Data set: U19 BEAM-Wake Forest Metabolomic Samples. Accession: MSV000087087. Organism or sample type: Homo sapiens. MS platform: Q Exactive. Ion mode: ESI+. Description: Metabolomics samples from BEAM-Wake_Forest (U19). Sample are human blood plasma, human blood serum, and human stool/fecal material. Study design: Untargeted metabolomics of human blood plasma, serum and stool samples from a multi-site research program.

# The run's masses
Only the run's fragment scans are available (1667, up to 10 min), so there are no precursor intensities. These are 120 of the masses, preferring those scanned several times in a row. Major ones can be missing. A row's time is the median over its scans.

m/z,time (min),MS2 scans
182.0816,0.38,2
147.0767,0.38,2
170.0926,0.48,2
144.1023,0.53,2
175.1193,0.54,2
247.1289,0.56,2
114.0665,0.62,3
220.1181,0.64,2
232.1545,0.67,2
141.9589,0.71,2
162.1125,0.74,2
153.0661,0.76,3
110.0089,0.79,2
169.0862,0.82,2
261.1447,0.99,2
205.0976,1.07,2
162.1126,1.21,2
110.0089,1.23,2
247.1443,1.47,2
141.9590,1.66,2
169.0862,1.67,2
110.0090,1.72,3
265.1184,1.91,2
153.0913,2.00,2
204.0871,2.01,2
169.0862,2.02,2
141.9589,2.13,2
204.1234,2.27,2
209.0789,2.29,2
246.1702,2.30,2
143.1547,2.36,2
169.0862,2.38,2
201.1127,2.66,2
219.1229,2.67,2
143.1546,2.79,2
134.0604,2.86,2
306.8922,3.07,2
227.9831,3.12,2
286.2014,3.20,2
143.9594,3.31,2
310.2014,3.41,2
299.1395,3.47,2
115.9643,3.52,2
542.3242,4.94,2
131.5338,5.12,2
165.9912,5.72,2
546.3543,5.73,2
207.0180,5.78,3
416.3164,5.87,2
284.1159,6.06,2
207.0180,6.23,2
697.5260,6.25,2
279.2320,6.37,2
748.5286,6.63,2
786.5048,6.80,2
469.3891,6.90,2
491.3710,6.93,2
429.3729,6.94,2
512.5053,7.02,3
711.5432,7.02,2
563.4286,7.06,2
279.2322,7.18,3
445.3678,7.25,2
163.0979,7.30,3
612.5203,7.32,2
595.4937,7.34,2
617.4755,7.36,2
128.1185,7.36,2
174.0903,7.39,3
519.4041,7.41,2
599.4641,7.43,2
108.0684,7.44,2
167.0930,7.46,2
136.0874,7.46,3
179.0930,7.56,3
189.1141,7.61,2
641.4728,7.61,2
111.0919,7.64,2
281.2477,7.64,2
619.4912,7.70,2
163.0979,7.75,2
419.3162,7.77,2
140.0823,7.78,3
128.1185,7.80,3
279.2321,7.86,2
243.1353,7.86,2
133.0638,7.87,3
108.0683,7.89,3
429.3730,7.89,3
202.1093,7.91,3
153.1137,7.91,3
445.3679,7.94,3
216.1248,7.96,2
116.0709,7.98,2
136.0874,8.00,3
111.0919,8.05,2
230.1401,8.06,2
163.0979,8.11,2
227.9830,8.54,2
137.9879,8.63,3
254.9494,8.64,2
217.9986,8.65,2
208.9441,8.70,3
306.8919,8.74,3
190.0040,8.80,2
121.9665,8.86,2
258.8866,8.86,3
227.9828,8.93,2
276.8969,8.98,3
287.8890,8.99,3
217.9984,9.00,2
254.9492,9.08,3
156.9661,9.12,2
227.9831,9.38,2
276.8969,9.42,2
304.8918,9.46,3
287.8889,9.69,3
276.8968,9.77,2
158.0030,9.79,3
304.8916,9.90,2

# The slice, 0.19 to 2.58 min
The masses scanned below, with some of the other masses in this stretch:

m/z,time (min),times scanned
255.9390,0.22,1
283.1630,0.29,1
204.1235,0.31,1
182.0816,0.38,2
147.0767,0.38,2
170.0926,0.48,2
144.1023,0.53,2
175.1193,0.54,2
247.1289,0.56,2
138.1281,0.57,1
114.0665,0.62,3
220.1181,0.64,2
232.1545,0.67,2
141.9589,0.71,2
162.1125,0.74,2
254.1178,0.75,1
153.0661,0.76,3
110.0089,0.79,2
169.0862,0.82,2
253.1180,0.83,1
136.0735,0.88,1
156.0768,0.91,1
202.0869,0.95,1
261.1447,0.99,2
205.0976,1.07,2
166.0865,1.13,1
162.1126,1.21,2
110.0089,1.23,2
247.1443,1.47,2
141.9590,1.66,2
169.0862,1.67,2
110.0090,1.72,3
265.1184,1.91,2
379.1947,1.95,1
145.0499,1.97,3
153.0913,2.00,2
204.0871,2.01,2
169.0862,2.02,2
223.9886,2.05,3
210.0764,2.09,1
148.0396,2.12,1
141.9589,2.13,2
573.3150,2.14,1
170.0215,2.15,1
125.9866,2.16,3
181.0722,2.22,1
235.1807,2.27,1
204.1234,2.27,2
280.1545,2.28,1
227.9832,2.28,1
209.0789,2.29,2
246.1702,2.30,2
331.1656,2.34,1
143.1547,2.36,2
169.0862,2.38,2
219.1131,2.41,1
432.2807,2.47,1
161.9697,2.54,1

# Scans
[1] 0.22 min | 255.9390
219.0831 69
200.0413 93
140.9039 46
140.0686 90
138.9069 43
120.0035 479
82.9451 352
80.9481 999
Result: Reads as inorganic or metal-containing ion. This scan alone may not settle the call. Confidence 0.78.

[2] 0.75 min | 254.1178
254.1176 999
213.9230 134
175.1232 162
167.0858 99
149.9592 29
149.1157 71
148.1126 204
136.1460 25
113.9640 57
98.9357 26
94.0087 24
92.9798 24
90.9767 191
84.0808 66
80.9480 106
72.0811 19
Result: The ion is C16H16NO2+. This scan alone may not settle the call.

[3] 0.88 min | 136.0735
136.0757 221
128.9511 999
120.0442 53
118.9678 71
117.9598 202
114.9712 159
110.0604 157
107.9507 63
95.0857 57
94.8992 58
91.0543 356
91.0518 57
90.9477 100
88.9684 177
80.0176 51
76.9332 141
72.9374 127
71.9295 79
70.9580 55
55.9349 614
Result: The ion is C6H11NNaO+. Another ion of the same compound would help confirm this. Much of the strong signal is not assigned to this ion.

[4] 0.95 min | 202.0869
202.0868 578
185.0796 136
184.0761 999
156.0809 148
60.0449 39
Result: C12H12NO2+ fits the precursor's mass; [M+H]+ of C12H11NO2. Structure not assigned.

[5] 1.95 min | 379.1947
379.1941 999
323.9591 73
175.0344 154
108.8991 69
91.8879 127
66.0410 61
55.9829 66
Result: The ion is C15H32NaO9+. Another ion of the same compound would help confirm this.

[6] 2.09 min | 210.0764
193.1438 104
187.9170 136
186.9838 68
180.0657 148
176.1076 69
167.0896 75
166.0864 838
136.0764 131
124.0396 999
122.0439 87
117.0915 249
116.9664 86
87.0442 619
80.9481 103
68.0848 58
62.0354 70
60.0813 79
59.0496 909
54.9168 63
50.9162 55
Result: The ion is C10H12NO4+. Confidence 0.98.

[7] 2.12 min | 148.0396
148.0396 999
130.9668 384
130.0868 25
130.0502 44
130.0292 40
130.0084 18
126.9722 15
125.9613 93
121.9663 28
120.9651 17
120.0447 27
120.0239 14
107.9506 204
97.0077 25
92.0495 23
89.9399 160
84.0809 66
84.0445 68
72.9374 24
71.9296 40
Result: Neutral losses: H2O to 130.0292. Best ion formula, uncertain: C8H6NO2+. This spectrum alone may not be enough to confirm it.

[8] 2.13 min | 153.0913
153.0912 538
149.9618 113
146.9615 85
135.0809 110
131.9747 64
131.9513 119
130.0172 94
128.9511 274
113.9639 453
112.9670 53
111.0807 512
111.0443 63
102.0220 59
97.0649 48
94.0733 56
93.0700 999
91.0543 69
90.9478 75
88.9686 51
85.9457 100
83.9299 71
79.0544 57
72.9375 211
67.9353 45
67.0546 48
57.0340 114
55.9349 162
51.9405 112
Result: Neutral losses: H2O to 135.0809, C2H2O to 111.0807, C2H4O2 to 93.0700. C9H13O2+; most likely C9H12O2 as [M+H]+. No structure assigned. This scan alone may not settle the call. Confidence 0.74.
Candidates for C9H12O2 [M+H]+, with the chance of each: 2-Propenyl 2,4-hexadienoate, C=CCOC(=O)C=CC=CC: 0.07; 4-(5-methyl-2-furanyl)-2-butanone, CC(=O)CCc1ccc(C)o1: 0.03; none of these: 0.90

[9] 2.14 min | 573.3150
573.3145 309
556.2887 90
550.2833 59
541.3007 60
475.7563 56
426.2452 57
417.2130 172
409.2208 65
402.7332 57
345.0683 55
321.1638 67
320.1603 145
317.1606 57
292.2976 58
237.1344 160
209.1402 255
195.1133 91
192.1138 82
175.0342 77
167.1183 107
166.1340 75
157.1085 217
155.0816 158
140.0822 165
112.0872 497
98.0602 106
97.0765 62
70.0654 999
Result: Tentatively NC(N)=NCCCC(N)C(=O)N1CCCC1C(=O)N1CCCC1C(=O)NCC(=O)NC(Cc1ccccc1)C(=O)O or a related isomer (C27H40N8O6, [M+H]+). Confidence 0.62. Likely class: Polypeptides.

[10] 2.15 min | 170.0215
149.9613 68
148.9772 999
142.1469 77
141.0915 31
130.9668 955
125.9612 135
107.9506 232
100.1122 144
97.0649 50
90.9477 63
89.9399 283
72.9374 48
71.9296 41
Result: No annotation.

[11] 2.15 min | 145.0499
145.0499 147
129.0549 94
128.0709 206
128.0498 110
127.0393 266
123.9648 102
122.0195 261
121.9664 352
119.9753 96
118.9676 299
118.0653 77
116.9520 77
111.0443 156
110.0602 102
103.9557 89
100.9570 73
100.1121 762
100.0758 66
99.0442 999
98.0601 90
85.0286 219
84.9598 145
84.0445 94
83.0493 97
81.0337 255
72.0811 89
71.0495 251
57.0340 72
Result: Neutral losses: H2O to 127.0393, CH2O2 to 99.0442, CH2O2 + H2O to 81.0337, C2H2O3 to 71.0495. Fragment formulas: 127.0393 C6H7O3+, 99.0442 C5H7O2+, 85.0286 C4H5O2+, 83.0493 C5H7O+, 81.0337 C5H5O+, 71.0495 C4H7O+. The ion is C6H9O4+.

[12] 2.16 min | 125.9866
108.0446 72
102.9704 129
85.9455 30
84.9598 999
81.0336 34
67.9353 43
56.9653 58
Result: Likely calcium adduct ion: CaC3H4NO2+. Confidence 0.65.

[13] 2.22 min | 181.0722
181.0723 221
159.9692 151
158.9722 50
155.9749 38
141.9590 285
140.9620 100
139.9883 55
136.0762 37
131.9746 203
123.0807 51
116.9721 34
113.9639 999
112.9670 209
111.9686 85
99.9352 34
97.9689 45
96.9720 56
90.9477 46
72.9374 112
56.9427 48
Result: Best ion formula, uncertain: C7H9N4O2+. Much of the strong signal is not assigned to this ion.

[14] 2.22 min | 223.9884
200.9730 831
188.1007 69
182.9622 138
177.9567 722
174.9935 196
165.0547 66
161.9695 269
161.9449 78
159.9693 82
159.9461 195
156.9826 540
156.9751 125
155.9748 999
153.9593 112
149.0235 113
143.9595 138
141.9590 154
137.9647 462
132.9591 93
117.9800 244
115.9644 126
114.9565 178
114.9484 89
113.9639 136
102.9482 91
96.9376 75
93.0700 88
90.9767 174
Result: Reads as inorganic or metal-containing ion. Confidence 0.80.

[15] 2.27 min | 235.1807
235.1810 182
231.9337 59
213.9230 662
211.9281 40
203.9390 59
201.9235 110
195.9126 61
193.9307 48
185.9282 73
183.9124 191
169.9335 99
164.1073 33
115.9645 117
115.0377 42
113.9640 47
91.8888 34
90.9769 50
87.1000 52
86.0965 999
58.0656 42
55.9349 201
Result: Assigned product ions: 86.0965 C5H12N+, 58.0656 C3H8N+. Best ion formula, uncertain: C14H23N2O+. Much of the strong signal is not assigned to this ion.

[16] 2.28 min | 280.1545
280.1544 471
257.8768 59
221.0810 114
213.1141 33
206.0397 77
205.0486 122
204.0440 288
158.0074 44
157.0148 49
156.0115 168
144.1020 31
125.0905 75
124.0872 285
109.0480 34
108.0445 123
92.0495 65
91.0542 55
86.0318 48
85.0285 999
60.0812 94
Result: Peaks explained: 221.0810 C12H13O4+, 108.0445 C6H6NO+, 85.0285 C4H5O2+, 60.0812 C3H10N+. The ion is C15H22NO4+. Confidence 0.99.

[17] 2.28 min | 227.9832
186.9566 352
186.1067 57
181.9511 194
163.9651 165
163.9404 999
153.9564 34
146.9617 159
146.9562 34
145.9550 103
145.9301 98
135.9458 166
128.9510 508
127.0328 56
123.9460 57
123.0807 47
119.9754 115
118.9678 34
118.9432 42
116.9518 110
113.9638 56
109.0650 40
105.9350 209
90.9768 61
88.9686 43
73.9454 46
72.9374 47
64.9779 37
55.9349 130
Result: Reads as inorganic or metal-containing ion. Confidence 0.80.

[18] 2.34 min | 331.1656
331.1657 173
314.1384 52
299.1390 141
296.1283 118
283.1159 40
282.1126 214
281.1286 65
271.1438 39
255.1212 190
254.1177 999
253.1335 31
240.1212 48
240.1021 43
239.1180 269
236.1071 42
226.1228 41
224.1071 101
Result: Fragments: 299.1390 C17H19N2O3+, 282.1126 C17H16NO3+, 254.1177 C16H16NO2+, 239.1180 C15H15N2O+. C18H23N2O4+; most likely C18H22N2O4 as [M+H]+. No structure assigned. Confidence 0.82.

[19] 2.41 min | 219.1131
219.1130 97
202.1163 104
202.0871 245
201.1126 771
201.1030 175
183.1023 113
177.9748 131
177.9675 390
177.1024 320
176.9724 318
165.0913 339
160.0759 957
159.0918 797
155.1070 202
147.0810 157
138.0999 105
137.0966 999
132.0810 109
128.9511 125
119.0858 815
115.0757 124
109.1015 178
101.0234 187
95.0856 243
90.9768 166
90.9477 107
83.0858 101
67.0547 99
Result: Peaks explained: 160.0759 C10H10NO+, 137.0966 C9H13O+, 119.0858 C9H11+. C12H15N2O2+; most likely C12H14N2O2 as [M+H]+. No structure assigned. Confidence 0.94. Likely class: Indoles and derivatives.
Candidates for C12H14N2O2 [M+H]+, with the chance of each: N-Acetylserotonin, CC(=O)NCCc1c[nH]c2ccc(O)cc12: 0.22; CC(=O)N1c2ccccc2C2(O)CCNC12: 0.05; N-[2-(2-oxo-1,3-dihydroindol-3-yl)ethyl]acetamide, CC(=O)NCCC1C(=O)Nc2ccccc21: 0.05; 3a-acetoxyl-1,2,3,3a,8,8a-hexahydropyrrolo-[2,3-b]indol, CC(=O)OC12CCNC1Nc1ccccc12: 0.04; none of these: 0.64

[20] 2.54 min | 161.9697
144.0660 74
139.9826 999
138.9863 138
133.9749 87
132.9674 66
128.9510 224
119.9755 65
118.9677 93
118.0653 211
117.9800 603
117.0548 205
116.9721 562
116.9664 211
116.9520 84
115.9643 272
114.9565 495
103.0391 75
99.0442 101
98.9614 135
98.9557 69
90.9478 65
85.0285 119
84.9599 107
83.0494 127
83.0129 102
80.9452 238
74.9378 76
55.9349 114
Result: Reads as inorganic or metal-containing ion. Confidence 0.80.

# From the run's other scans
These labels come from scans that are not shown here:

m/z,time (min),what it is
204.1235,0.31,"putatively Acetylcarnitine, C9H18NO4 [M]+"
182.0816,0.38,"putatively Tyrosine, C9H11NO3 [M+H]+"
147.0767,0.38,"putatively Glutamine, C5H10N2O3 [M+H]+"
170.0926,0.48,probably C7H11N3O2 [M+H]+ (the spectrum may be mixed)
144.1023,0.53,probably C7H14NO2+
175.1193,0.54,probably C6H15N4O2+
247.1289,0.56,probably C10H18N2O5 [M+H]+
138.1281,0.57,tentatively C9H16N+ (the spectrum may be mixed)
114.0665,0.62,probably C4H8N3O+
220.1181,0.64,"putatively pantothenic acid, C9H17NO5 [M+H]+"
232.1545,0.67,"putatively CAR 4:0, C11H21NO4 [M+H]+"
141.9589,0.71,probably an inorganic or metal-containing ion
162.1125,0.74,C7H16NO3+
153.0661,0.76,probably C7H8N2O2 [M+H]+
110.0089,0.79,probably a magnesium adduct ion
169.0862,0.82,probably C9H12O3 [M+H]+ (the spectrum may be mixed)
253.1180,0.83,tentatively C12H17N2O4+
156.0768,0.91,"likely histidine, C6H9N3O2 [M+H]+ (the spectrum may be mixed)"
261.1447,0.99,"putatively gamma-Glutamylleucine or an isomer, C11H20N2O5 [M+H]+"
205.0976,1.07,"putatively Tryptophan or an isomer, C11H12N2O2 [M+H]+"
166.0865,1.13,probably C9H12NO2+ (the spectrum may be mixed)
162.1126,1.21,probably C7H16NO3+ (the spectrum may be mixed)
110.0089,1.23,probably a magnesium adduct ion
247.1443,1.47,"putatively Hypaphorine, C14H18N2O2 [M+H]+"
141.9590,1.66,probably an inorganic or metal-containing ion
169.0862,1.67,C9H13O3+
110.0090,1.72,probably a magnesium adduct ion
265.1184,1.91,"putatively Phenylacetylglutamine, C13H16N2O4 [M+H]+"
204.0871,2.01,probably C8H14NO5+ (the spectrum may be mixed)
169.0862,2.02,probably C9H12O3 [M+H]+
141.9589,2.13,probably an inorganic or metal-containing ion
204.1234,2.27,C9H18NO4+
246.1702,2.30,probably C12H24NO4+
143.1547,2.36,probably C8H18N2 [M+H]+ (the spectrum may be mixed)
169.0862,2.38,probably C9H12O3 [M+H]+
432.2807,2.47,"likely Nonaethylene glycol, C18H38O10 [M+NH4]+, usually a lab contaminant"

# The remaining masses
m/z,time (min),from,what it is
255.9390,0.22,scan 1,probably an inorganic or metal-containing ion
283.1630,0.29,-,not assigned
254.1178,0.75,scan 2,probably C16H16NO2+
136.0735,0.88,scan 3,probably C6H11NNaO+ (the spectrum may be mixed)
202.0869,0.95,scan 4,probably C12H11NO2 [M+H]+
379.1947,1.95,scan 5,probably C15H32NaO9+
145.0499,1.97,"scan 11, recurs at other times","probably C6H9O4+ (perhaps background, or a peak's tail)"
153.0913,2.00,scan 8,probably C9H12O2 [M+H]+
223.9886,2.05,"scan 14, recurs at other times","probably an inorganic or metal-containing ion (perhaps background, or a peak's tail)"
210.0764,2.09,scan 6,C10H12NO4+
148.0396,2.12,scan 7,tentatively C8H6NO2+
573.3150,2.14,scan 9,"tentatively NC(N)=NCCCC(N)C(=O)N1CCCC1C(=O)N1CCCC1C(=O)NCC(=O)NC(Cc1ccccc1)C(=O)O or an isomer, C27H40N8O6 [M+H]+"
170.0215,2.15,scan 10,not assigned
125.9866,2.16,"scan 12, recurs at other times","probably a calcium adduct ion (perhaps background, or a peak's tail)"
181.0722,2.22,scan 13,tentatively C7H9N4O2+ (the spectrum may be mixed)
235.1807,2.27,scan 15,tentatively C14H23N2O+ (the spectrum may be mixed)
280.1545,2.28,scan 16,C15H22NO4+
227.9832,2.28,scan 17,probably an inorganic or metal-containing ion
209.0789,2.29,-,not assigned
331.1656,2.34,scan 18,probably C18H22N2O4 [M+H]+
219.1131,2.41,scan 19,probably C12H14N2O2 [M+H]+
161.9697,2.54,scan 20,probably an inorganic or metal-containing ion